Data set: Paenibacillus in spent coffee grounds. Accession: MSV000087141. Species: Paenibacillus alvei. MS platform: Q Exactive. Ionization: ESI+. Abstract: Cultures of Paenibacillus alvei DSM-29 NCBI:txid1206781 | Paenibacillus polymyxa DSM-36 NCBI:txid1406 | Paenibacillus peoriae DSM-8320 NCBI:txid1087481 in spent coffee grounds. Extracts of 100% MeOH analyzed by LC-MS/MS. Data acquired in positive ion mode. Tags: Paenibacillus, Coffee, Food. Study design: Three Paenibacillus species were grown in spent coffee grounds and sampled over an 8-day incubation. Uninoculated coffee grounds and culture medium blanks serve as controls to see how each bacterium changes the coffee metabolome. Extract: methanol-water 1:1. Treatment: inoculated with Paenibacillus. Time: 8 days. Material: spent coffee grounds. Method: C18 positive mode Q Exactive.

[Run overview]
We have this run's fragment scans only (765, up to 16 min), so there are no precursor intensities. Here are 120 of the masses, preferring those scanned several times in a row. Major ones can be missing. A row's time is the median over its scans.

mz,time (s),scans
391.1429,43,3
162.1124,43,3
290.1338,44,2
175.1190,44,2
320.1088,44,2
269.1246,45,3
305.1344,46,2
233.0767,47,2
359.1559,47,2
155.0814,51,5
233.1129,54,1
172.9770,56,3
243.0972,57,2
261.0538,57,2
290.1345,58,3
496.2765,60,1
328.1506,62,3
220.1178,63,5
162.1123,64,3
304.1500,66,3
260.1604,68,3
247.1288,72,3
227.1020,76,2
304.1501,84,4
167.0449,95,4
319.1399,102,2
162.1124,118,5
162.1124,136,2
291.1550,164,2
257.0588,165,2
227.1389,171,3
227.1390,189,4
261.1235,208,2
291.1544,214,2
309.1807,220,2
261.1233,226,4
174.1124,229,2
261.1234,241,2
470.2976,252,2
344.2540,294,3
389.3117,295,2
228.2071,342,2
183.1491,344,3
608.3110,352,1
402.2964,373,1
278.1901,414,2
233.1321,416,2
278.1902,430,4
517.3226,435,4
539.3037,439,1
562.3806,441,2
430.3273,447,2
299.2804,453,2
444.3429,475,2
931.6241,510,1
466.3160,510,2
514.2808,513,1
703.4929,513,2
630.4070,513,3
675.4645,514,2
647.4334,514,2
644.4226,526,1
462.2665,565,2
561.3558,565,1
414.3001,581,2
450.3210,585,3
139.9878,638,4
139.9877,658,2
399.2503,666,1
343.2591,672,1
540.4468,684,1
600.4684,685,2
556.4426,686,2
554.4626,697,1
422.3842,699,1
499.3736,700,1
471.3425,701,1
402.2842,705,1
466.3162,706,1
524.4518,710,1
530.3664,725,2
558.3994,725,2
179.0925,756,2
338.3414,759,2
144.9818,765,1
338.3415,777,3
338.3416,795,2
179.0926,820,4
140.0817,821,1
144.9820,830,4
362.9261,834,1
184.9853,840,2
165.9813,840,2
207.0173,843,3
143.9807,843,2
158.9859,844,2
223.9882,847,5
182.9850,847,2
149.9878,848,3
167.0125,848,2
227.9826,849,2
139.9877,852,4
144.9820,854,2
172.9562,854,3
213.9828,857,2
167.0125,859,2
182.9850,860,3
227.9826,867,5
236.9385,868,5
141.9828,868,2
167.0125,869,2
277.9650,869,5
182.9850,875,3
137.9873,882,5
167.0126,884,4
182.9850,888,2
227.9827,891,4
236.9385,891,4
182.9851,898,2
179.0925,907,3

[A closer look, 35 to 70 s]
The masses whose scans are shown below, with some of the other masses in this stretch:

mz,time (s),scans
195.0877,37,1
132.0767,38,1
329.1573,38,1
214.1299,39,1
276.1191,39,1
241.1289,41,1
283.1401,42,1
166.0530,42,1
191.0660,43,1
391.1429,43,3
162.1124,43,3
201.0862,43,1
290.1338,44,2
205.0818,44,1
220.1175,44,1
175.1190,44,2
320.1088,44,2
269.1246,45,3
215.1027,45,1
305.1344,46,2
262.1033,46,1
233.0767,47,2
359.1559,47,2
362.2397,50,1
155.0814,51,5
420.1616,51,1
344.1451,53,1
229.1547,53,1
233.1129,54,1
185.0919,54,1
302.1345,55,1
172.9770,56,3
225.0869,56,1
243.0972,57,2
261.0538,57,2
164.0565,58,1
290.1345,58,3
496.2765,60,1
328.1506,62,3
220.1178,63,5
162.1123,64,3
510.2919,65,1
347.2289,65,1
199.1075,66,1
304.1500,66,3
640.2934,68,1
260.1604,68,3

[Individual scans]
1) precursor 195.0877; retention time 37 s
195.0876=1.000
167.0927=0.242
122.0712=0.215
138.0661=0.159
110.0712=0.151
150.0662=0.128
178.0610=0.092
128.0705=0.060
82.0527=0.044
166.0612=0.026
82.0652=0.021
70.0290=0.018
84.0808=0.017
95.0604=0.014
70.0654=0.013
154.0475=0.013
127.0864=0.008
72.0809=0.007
Ion formula C8H11N4O2+; adduct and structure open. Estimated probability 1.00. Class: Carboxylic acids and derivatives.
Annotated peaks: 70.0290 C3H4NO+; 70.0654 C4H8N+; 82.0652 C5H8N+; 84.0808 C5H10N+; 95.0604 C5H7N2+; 110.0712 C5H8N3+; 122.0712 C6H8N3+; 128.0705 C6H10NO2+; 138.0661 C6H8N3O+; 150.0662 C7H8N3O+; 166.0612 C7H8N3O2+; 167.0927 C7H11N4O+; 178.0610 C8H8N3O2+; 195.0876 precursor

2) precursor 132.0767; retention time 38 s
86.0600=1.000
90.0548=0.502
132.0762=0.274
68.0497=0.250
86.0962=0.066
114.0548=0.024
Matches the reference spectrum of Creatine. Formula C4H9N3O2, ion [M+H]+, structure CN(CC(=O)O)C(=N)N. Compound class: Organic acids and derivatives / Carboxylic acids and derivatives.
Annotated peaks: 90.0548 C3H8NO2+; 132.0762 precursor

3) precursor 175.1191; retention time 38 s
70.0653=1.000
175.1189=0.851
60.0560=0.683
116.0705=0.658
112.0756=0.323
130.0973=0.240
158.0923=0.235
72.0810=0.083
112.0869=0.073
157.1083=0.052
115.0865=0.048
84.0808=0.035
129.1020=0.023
Neutral formula C6H14N4O2 ([M+H]+); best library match Arginine, SMILES N=C(N)NCCCC(N)C(=O)O. Class: Carboxylic acids and derivatives.
Annotated peaks: 70.0653 C4H8N+; 72.0810 C4H10N+; 112.0869 C5H10N3+; 115.0865 C5H11N2O+; 116.0705 C5H10NO2+ (*CCCC(N)C(=O)O); 130.0973 C5H12N3O+; 157.1083 C6H13N4O+; 158.0923 C6H12N3O2+; 175.1189 precursor

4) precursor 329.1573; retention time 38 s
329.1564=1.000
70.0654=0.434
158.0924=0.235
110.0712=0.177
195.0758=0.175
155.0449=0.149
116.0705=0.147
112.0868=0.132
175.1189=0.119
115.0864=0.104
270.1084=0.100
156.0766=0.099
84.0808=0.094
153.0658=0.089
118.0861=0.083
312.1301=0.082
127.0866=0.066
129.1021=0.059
Likely formula C12H20N6O5 ([M+H]+, ion C12H21N6O5+). Estimated probability 0.89.
Annotated peaks: 70.0654 C4H8N+; 84.0808 C5H10N+; 110.0712 C5H8N3+; 112.0868 C5H10N3+; 115.0864 C5H11N2O+; 116.0705 C5H10NO2+; 118.0861 C5H12NO2+; 127.0866 C6H11N2O+; 129.1021 C6H13N2O+; 153.0658 C7H9N2O2+; 155.0449 C6H7N2O3+; 156.0766 C6H10N3O2+; 158.0924 C6H12N3O2+; 175.1189 C6H15N4O2+; 195.0758 C9H11N2O3+; 270.1084 C11H16N3O5+; 312.1301 C12H18N5O5+; 329.1564 precursor

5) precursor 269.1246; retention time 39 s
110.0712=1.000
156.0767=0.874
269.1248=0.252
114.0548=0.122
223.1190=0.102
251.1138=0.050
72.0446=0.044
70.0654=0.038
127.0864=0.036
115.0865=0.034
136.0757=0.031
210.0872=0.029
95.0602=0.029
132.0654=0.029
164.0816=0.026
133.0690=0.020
Putatively N-Acetyl-L-carnosine (C11H16N4O4, [M+H]+): CC(=O)NCCC(=O)NC(Cc1cnc[nH]1)C(=O)O. Belongs to Organic acids and derivatives / Peptidomimetics.
Annotated peaks: 72.0446 C3H6NO+; 95.0602 C5H7N2+; 110.0712 C5H8N3+ histidine immonium; 114.0548 C5H8NO2+ (*C(=O)CCNC(C)=O); 156.0767 C6H10N3O2+ (*NC(Cc1cnc[nH]1)C(=O)O); 164.0816 C8H10N3O+; 210.0872 C9H12N3O3+ (*CCC(=O)NC(Cc1cnc[nH]1)C(=O)O); 223.1190 C10H15N4O2+; 269.1248 precursor

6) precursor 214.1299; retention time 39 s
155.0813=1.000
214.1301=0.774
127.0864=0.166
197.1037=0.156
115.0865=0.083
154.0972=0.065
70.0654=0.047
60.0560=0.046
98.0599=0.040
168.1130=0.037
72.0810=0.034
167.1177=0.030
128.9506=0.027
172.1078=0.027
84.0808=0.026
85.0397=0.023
Likely formula C8H15N5O2 ([M+H]+, ion C8H16N5O2+). Estimated probability 0.97. Class: Carboxylic acids and derivatives.
Annotated peaks: 70.0654 C4H8N+; 98.0599 C5H8NO+; 115.0865 C5H11N2O+; 127.0864 C6H11N2O+; 154.0972 C7H12N3O+; 155.0813 C7H11N2O2+; 197.1037 C8H13N4O2+; 214.1301 precursor
Candidates for C8H15N5O2 [M+H]+, with the chance of each: 0.46 2-[3-[(2S)-3,6-dioxopiperazin-2-yl]propyl]guanidine, NC(N)=NCCCC1NC(=O)CNC1=O; 0.54 other

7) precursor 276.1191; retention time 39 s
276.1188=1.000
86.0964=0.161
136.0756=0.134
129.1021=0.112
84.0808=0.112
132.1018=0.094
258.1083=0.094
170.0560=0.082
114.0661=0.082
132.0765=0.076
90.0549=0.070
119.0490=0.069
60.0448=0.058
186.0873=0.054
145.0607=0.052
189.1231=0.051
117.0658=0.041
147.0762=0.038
Best ion formula, uncertain: C10H18N3O6+. Estimated probability 0.52.
Annotated peaks: 60.0448 C2H6NO+; 84.0808 C5H10N+; 86.0964 C5H12N+; 90.0549 C3H8NO2+; 114.0661 C4H8N3O+; 117.0658 C4H9N2O2+; 119.0490 C8H7O+; 129.1021 C6H13N2O+; 132.0765 C4H10N3O2+; 132.1018 C6H14NO2+; 136.0756 C8H10NO+; 145.0607 C5H9N2O3+; 147.0762 C5H11N2O3+; 170.0560 C6H8N3O3+; 186.0873 C7H12N3O3+; 189.1231 C8H17N2O3+; 258.1083 C10H16N3O5+; 276.1188 precursor

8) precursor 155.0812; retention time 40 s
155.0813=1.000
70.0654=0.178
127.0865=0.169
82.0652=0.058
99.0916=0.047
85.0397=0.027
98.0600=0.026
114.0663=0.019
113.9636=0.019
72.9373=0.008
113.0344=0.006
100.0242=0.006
Ion formula C7H11N2O2+; adduct and structure open. Estimated probability 1.00. Class: Carboxylic acids and derivatives. May be an in-source fragment.
Annotated peaks: 70.0654 C4H8N+; 82.0652 C5H8N+; 85.0397 C3H5N2O+; 98.0600 C5H8NO+; 99.0916 C5H11N2+; 127.0865 C6H11N2O+; 155.0813 precursor

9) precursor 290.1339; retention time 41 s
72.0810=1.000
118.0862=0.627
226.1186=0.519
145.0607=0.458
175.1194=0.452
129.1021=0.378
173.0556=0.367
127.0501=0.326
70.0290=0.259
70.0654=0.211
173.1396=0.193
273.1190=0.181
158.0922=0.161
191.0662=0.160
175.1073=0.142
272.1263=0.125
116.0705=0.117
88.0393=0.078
Likely formula C11H19N3O6 ([M+H]+, ion C11H20N3O6+). Estimated probability 0.97.
Annotated peaks: 70.0290 C3H4NO+; 70.0654 C4H8N+; 72.0810 C4H10N+; 88.0393 C3H6NO2+; 116.0705 C5H10NO2+; 118.0862 C5H12NO2+; 127.0501 C5H7N2O2+; 129.1021 C6H13N2O+; 145.0607 C5H9N2O3+; 158.0922 C6H12N3O2+; 173.0556 C6H9N2O4+; 175.1073 C7H15N2O3+; 191.0662 C6H11N2O5+; 226.1186 C10H16N3O3+
Candidates for C11H19N3O6 [M+H]+, with the chance of each: 0.14 Asp-Gly-Val, CC(C)C(NC(=O)CNC(=O)C(N)CC(=O)O)C(=O)O; 0.04 CC(C)C(NC(=O)CNC(=O)CC(N)C(=O)O)C(=O)O (in silico); 0.82 other

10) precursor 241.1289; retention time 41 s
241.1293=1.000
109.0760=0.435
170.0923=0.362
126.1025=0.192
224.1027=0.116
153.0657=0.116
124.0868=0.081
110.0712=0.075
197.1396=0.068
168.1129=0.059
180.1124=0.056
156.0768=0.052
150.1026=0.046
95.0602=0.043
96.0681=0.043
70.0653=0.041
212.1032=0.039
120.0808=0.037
[M+H]+, C10H16N4O3, Cn1cncc1CC(NC(=O)CCN)C(=O)O, Anserine [level 2] A positional isomer or stereoisomer could give the same spectrum. Class: Peptidomimetics.
Annotated peaks: 95.0602 C5H7N2+ (*Cc1cncn1C); 109.0760 C6H9N2+; 110.0712 C5H8N3+ histidine immonium; 124.0868 C6H10N3+; 126.1025 C6H12N3+; 150.1026 C8H12N3+; 153.0657 C7H9N2O2+ (*C(Cc1cncn1C)C(=O)O); 168.1129 C8H14N3O+; 170.0923 C7H12N3O2+ (*NC(Cc1cncn1C)C(=O)O); 180.1124 C9H14N3O+; 197.1396 C9H17N4O+; 212.1032 C9H14N3O3+; 224.1027 C10H14N3O3+; 241.1293 precursor

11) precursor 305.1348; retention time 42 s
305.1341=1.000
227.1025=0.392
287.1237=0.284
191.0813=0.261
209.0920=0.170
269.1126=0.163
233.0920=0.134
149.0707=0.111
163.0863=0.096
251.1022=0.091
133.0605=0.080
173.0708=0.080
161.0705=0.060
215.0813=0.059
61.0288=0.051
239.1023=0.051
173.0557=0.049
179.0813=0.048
Likely Deoxyfructosazine, OCC(O)C(O)Cc1cnc(C(O)C(O)C(O)CO)cn1 or a close isomer (C12H20N2O7, [M+H]+). Estimated probability 0.73. Class: Diazines.
Annotated peaks: 61.0288 C2H5O2+; 133.0605 C4H9N2O3+; 149.0707 C8H9N2O+; 161.0705 C9H9N2O+; 163.0863 C9H11N2O+; 173.0557 C6H9N2O4+; 173.0708 C10H9N2O+; 179.0813 C9H11N2O2+; 191.0813 C10H11N2O2+; 209.0920 C10H13N2O3+; 215.0813 C12H11N2O2+; 227.1025 C10H15N2O4+; 233.0920 C12H13N2O3+; 239.1023 C11H15N2O4+; 251.1022 C12H15N2O4+; 269.1126 C12H17N2O5+; 287.1237 C12H19N2O6+; 305.1341 precursor
Candidates for C12H20N2O7 [M+H]+, with the chance of each: 0.11 Deoxyfructosazine, OCC(O)C(O)Cc1cnc(C(O)C(O)C(O)CO)cn1; 0.11 OCC(O)C(O)Cc1cncc(C(O)C(O)C(O)CO)n1; 0.78 other

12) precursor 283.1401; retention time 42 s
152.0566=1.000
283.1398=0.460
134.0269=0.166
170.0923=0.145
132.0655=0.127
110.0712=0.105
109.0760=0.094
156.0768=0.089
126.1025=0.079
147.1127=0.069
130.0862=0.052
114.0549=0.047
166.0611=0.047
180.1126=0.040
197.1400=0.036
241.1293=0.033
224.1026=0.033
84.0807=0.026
Likely formula C12H18N4O4 ([M+H]+, ion C12H19N4O4+).

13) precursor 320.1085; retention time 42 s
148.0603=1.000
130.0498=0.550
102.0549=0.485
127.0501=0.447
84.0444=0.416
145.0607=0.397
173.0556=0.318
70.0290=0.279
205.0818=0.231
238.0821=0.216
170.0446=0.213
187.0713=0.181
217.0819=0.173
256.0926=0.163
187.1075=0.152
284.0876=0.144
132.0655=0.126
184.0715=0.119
Likely formula C11H17N3O8 ([M+H]+, ion C11H18N3O8+). Estimated probability 0.99.
Annotated peaks: 70.0290 C3H4NO+; 84.0444 C4H6NO+; 102.0549 C4H8NO2+; 127.0501 C5H7N2O2+; 130.0498 C5H8NO3+; 132.0655 C5H10NO3+; 145.0607 C5H9N2O3+; 148.0603 C5H10NO4+; 170.0446 C7H8NO4+; 173.0556 C6H9N2O4+; 184.0715 C7H10N3O3+; 187.0713 C7H11N2O4+; 187.1075 C8H15N2O3+; 205.0818 C7H13N2O5+; 217.0819 C8H13N2O5+; 238.0821 C10H12N3O4+; 256.0926 C10H14N3O5+; 284.0876 C11H14N3O6+
Candidates for C11H17N3O8 [M+H]+, with the chance of each: 0.26 Asp-Gly-Glu, NC(CC(=O)O)C(=O)NCC(=O)NC(CCC(=O)O)C(=O)O; 0.04 NC(CC(=O)NCC(=O)NC(CCC(=O)O)C(=O)O)C(=O)O (in silico); 0.70 other

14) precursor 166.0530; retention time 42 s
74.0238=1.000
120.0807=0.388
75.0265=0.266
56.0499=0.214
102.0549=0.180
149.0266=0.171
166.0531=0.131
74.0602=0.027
Likely Methionine sulfoxide, C[S+]([O-])CCC(N)C(=O)O (C5H11NO3S, [M+H]+). Estimated probability 0.87. Class: Carboxylic acids and derivatives.
Annotated peaks: 56.0499 C3H6N+; 74.0238 C2H4NO2+; 102.0549 C4H8NO2+ (*CCC(N)C(=O)O); 149.0266 C5H9O3S+; 166.0531 precursor
Candidates for C5H11NO3S [M+H]+, with the chance of each: 0.87 Methionine sulfoxide, C[S+]([O-])CCC(N)C(=O)O; 0.13 other

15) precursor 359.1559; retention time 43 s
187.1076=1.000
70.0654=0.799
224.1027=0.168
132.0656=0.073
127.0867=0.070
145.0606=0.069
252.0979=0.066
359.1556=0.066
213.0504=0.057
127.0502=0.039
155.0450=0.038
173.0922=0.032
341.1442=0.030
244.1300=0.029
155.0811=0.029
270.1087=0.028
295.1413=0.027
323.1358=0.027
Likely formula C14H22N4O7 ([M+H]+, ion C14H23N4O7+). Estimated probability 0.97. Class: Polypeptides.
Annotated peaks: 70.0654 C4H8N+; 127.0867 C6H11N2O+; 132.0656 C5H10NO3+; 145.0606 C5H9N2O3+; 187.1076 C8H15N2O3+; 213.0504 C8H9N2O5+; 224.1027 C10H14N3O3+; 252.0979 C11H14N3O4+; 359.1556 precursor
Candidates for C14H22N4O7 [M+H]+, with the chance of each: 0.20 CC(NC(=O)C1CCCN1C(=O)CNC(=O)C(N)CC(=O)O)C(=O)O (in silico); 0.80 other

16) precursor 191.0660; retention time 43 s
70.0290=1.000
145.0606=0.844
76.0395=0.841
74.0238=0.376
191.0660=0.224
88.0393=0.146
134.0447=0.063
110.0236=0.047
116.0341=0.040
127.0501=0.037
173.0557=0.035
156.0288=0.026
Ion formula C6H11N2O5+; adduct and structure open. Estimated probability 1.00. Class: Carboxylic acids and derivatives. May be an in-source fragment.
Annotated peaks: 70.0290 C3H4NO+; 74.0238 C2H4NO2+; 76.0395 C2H6NO2+; 88.0393 C3H6NO2+; 110.0236 C5H4NO2+; 116.0341 C4H6NO3+; 134.0447 C4H8NO4+; 145.0606 C5H9N2O3+; 191.0660 precursor

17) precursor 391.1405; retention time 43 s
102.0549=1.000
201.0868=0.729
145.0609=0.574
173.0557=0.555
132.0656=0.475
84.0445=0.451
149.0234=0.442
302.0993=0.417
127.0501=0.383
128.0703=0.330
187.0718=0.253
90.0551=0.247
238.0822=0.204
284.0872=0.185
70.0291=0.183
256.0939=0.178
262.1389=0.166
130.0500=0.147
No confident match or formula.

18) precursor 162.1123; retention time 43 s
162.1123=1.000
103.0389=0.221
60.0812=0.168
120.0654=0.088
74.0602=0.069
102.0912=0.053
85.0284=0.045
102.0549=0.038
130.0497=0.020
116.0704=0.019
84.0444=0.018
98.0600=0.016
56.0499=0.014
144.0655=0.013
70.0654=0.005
Ion formula C7H16NO3+; adduct and structure open. Estimated probability 1.00.
Annotated peaks: 56.0499 C3H6N+; 60.0812 C3H10N+; 74.0602 C3H8NO+; 84.0444 C4H6NO+; 85.0284 C4H5O2+; 98.0600 C5H8NO+; 102.0549 C4H8NO2+; 102.0912 C5H12NO+; 103.0389 C4H7O3+; 116.0704 C5H10NO2+; 120.0654 C4H10NO3+; 162.1123 precursor

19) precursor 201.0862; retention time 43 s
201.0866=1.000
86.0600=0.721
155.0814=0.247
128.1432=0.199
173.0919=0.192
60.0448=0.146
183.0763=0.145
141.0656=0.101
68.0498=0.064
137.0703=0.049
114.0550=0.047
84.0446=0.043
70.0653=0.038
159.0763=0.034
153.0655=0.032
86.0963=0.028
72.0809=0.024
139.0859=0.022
Likely formula C8H12N2O4 ([M+H]+, ion C8H13N2O4+). Estimated probability 0.83. Class: Carboxylic acids and derivatives.
Annotated peaks: 60.0448 C2H6NO+; 68.0498 C4H6N+; 70.0653 C4H8N+; 84.0446 C4H6NO+; 86.0600 C4H8NO+; 114.0550 C5H8NO2+; 137.0703 C7H9N2O+; 141.0656 C6H9N2O2+; 153.0655 C7H9N2O2+; 155.0814 C7H11N2O2+; 159.0763 C6H11N2O3+; 173.0919 C7H13N2O3+; 183.0763 C8H11N2O3+; 201.0866 precursor
Candidates, with the chance of each: 0.27 O=C1C(CO)N=C(O)C2CC(O)CN12 as [M+H]+; 0.04 1-acetyl-3-(hydroxymethyl)-6-methylpiperazine-2,5-dione, CC(=O)N1C(=O)C(CO)NC(=O)C1C as [M+H]+; 0.04 Serinyl-Hydroxyproline, NC(CO)C(=O)N1CC(O)CC1C(=O)O as [M+H-H2O]+; 0.03 Hydroxyprolyl-Serine, O=C(O)C(CO)NC(=O)C1CC(O)CN1 as [M+H-H2O]+; 0.62 other

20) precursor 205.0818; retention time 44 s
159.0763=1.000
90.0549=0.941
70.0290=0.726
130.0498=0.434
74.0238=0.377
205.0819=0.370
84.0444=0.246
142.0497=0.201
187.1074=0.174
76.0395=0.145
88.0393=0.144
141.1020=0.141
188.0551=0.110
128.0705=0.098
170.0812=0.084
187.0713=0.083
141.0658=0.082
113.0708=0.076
Ion formula C7H13N2O5+; adduct and structure open. Estimated probability 1.00.
Annotated peaks: 70.0290 C3H4NO+; 74.0238 C2H4NO2+; 76.0395 C2H6NO2+; 84.0444 C4H6NO+; 88.0393 C3H6NO2+; 90.0549 C3H8NO2+; 113.0708 C5H9N2O+; 128.0705 C6H10NO2+; 130.0498 C5H8NO3+; 141.0658 C6H9N2O2+; 142.0497 C6H8NO3+; 159.0763 C6H11N2O3+; 187.0713 C7H11N2O4+; 188.0551 C7H10NO5+; 205.0819 precursor

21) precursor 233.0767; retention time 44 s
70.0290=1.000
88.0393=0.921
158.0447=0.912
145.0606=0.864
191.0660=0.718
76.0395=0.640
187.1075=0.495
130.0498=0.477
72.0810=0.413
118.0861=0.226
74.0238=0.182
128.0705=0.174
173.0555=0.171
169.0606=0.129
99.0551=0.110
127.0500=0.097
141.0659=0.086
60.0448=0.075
Likely formula C8H12N2O6 ([M+H]+, ion C8H13N2O6+). Estimated probability 1.00. Class: Carboxylic acids and derivatives.
Annotated peaks: 60.0448 C2H6NO+; 70.0290 C3H4NO+; 72.0810 C4H10N+; 74.0238 C2H4NO2+; 76.0395 C2H6NO2+; 88.0393 C3H6NO2+; 99.0551 C4H7N2O+; 118.0861 C5H12NO2+; 127.0500 C5H7N2O2+; 128.0705 C6H10NO2+; 130.0498 C5H8NO3+; 141.0659 C6H9N2O2+; 145.0606 C5H9N2O3+; 158.0447 C6H8NO4+; 169.0606 C7H9N2O3+; 173.0555 C6H9N2O4+; 191.0660 C6H11N2O5+
Candidates for C8H12N2O6 [M+H]+, with the chance of each: 0.20 3-acetamido-4-(carboxymethylamino)-4-oxobutanoic acid, CC(=O)NC(CC(=O)O)C(=O)NCC(=O)O; 0.11 CC(=O)NC(CC(=O)NCC(=O)O)C(=O)O (in silico); 0.69 other

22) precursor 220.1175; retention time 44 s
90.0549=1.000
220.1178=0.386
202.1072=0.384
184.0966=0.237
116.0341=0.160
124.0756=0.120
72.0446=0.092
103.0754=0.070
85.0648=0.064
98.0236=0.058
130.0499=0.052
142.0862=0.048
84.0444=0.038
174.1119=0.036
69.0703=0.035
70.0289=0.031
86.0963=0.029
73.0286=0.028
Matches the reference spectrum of pantothenic acid. Formula C9H17NO5, ion [M+H]+, structure O=C(O)CCNC(=O)C(O)C(C)(C)CO. Belongs to Organooxygen compounds.
Annotated peaks: 69.0703 C5H9+; 70.0289 C3H4NO+; 72.0446 C3H6NO+; 73.0286 C3H5O2+; 85.0648 C5H9O+; 86.0963 C5H12N+; 90.0549 C3H8NO2+; 98.0236 C4H4NO2+; 103.0754 C5H11O2+ (*C(O)C(C)(C)CO); 116.0341 C4H6NO3+ (*C(=O)NCCC(=O)O); 124.0756 C7H10NO+; 142.0862 C7H12NO2+; 174.1119 C8H16NO3+; 184.0966 C9H14NO3+; 202.1072 C9H16NO4+; 220.1178 precursor

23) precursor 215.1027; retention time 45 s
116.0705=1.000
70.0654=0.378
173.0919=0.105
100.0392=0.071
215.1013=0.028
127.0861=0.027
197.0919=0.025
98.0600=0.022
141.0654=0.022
Likely 1-(2-acetamidoacetyl)pyrrolidine-2-carboxylic acid, CC(=O)NCC(=O)N1CCCC1C(=O)O or a close isomer (C9H14N2O4, [M+H]+). Estimated probability 0.76. Class: Carboxylic acids and derivatives.
Annotated peaks: 70.0654 C4H8N+; 100.0392 C4H6NO2+; 116.0705 C5H10NO2+; 173.0919 C7H13N2O3+; 215.1013 precursor

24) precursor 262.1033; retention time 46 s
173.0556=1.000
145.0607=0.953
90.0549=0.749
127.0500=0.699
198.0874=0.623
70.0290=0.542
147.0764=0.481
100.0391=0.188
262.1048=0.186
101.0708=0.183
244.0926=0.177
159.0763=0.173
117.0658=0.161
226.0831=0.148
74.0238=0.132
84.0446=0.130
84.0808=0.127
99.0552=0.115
Likely formula C9H15N3O6 ([M+H]+, ion C9H16N3O6+). Estimated probability 1.00.
Annotated peaks: 70.0290 C3H4NO+; 74.0238 C2H4NO2+; 84.0446 C4H6NO+; 84.0808 C5H10N+; 90.0549 C3H8NO2+; 99.0552 C4H7N2O+; 100.0391 C4H6NO2+; 101.0708 C4H9N2O+; 117.0658 C4H9N2O2+; 127.0500 C5H7N2O2+; 145.0607 C5H9N2O3+; 147.0764 C5H11N2O3+; 159.0763 C6H11N2O3+; 173.0556 C6H9N2O4+; 198.0874 C8H12N3O3+; 226.0831 C9H12N3O4+; 244.0926 C9H14N3O5+; 262.1048 precursor
Candidates for C9H15N3O6 [M+H]+, with the chance of each: 0.07 CC(NC(=O)CNC(=O)CC(N)C(=O)O)C(=O)O (in silico); 0.05 Asp-Gly-Ala, CC(NC(=O)CNC(=O)C(N)CC(=O)O)C(=O)O; 0.88 other

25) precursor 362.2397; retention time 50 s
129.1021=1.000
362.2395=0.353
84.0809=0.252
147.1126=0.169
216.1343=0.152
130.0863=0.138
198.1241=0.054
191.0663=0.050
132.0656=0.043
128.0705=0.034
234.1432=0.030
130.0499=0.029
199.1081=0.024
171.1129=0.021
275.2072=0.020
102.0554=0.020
Likely formula C15H31N5O5 ([M+H]+, ion C15H32N5O5+). Estimated probability 0.97. Class: Polypeptides.
Annotated peaks: 84.0809 C5H10N+; 129.1021 C6H13N2O+; 130.0863 C6H12NO2+; 132.0656 C5H10NO3+; 147.1126 C6H15N2O2+; 191.0663 C6H11N2O5+; 198.1241 C9H16N3O2+; 216.1343 C9H18N3O3+; 362.2395 precursor
Candidates for C15H31N5O5 [M+H]+, with the chance of each: 0.46 seryllysyllysine, NCCCCC(NC(=O)C(CCCCN)NC(=O)C(N)CO)C(=O)O; 0.06 lysylseryllysine, NCCCCC(N)C(=O)NC(CO)C(=O)NC(CCCCN)C(=O)O; 0.48 other

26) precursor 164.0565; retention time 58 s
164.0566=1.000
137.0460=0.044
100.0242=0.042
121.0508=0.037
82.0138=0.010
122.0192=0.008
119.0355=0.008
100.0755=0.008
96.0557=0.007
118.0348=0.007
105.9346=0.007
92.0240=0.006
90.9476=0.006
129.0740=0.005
[M+H]+ of C6H5N5O; best candidate, uncertain: Pterin, Nc1nc(O)c2nccnc2n1. Estimated probability 0.63.
Annotated peaks: 92.0240 C4H2N3+; 96.0557 C4H6N3+; 119.0355 C5H3N4+; 121.0508 C5H5N4+; 137.0460 C5H5N4O+; 164.0566 precursor
Candidates for C6H5N5O [M+H]+, with the chance of each: 0.63 Pterin, Nc1nc(O)c2nccnc2n1; 0.05 6-imino-1-methylpurin-2-one, CN1C(=N)C2=NC=NC2=NC1=O; 0.03 N(2)-methylguanine, CNC1=NC(=O)C2=NC=NC2=N1; 0.29 other

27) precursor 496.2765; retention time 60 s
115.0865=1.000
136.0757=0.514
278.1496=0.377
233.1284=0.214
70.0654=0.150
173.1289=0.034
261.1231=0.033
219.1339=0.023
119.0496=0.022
Unassigned.

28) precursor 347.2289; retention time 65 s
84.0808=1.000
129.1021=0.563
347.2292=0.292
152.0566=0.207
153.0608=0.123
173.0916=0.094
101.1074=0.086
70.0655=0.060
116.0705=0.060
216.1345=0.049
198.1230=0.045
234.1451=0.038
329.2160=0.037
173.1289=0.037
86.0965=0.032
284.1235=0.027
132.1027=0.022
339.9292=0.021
[M+H]+ of C15H30N4O5; a weak lead is Lys-Leu-Ser, CC(C)CC(NC(=O)C(N)CCCCN)C(=O)NC(CO)C(=O)O or something close to it. Estimated probability 0.51. Class: Polypeptides.
Annotated peaks: 70.0655 C4H8N+; 84.0808 C5H10N+; 101.1074 C5H13N2+; 116.0705 C5H10NO2+; 129.1021 C6H13N2O+; 173.0916 C7H13N2O3+; 198.1230 C9H16N3O2+; 216.1345 C9H18N3O3+; 347.2292 precursor
Candidates for C15H30N4O5 [M+H]+, with the chance of each: 0.20 Lys-Leu-Ser, CC(C)CC(NC(=O)C(N)CCCCN)C(=O)NC(CO)C(=O)O; 0.05 Lys-Ile-Ser, CCC(C)C(NC(=O)C(N)CCCCN)C(=O)NC(CO)C(=O)O; 0.75 other

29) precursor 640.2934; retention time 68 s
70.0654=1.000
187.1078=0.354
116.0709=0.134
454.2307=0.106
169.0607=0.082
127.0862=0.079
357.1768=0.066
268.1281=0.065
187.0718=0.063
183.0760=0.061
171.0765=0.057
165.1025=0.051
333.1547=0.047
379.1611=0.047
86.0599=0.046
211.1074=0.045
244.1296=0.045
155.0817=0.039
No confident match or formula.

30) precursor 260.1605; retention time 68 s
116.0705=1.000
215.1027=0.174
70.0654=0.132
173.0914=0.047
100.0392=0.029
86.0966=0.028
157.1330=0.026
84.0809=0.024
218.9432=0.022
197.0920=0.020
Best ion formula, uncertain: C11H22N3O4+. Estimated probability 0.68. Class: Carboxylic acids and derivatives.
Annotated peaks: 70.0654 C4H8N+; 116.0705 C5H10NO2+; 173.0914 C7H13N2O3+; 215.1027 C9H15N2O4+

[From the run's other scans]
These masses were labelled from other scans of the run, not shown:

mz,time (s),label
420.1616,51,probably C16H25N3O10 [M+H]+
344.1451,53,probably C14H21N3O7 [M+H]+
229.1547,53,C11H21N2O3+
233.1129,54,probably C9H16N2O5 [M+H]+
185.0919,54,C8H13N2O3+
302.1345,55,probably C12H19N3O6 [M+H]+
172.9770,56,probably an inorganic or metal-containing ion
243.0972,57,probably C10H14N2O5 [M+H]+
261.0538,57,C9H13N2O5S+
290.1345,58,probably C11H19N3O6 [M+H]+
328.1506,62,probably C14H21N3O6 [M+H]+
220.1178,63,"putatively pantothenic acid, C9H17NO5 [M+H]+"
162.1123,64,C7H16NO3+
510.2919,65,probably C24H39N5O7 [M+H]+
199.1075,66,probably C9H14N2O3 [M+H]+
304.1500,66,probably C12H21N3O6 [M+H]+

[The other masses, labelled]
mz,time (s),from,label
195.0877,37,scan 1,C8H11N4O2+
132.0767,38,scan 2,"putatively Creatine, C4H9N3O2 [M+H]+"
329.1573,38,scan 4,probably C12H20N6O5 [M+H]+
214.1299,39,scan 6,probably C8H15N5O2 [M+H]+
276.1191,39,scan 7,tentatively C10H18N3O6+
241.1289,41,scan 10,"putatively Anserine, C10H16N4O3 [M+H]+"
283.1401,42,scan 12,probably C12H18N4O4 [M+H]+
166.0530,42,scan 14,"likely Methionine sulfoxide, C5H11NO3S [M+H]+"
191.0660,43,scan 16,C6H11N2O5+
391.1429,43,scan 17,unknown
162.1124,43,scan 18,C7H16NO3+
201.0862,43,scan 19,probably C8H12N2O4 [M+H]+
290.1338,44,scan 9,probably C11H19N3O6 [M+H]+
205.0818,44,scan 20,C7H13N2O5+
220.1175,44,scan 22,"putatively pantothenic acid, C9H17NO5 [M+H]+"
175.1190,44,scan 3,"putatively Arginine, C6H14N4O2 [M+H]+"
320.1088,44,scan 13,probably C11H17N3O8 [M+H]+
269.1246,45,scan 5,"putatively N-Acetyl-L-carnosine, C11H16N4O4 [M+H]+"
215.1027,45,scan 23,"likely 1-(2-acetamidoacetyl)pyrrolidine-2-carboxylic acid or an isomer, C9H14N2O4 [M+H]+"
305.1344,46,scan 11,"likely Deoxyfructosazine or an isomer, C12H20N2O7 [M+H]+"
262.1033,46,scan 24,probably C9H15N3O6 [M+H]+
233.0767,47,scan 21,probably C8H12N2O6 [M+H]+
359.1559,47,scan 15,probably C14H22N4O7 [M+H]+
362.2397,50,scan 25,probably C15H31N5O5 [M+H]+
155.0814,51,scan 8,C7H11N2O2+
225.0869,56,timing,probably [M+H-H2O]+ of the molecule that gives 243.0972 (C10H14N2O5)
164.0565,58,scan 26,"tentatively Pterin, C6H5N5O [M+H]+"
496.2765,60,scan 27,unknown
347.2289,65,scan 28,"tentatively Lys-Leu-Ser or an isomer, C15H30N4O5 [M+H]+"
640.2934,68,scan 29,unknown
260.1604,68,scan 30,tentatively C11H22N3O4+

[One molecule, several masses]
- At 57 s, 2 masses probably come from one molecule, C10H14N2O5: 243.0972 [M+H]+ and 225.0869 [M+H-H2O]+.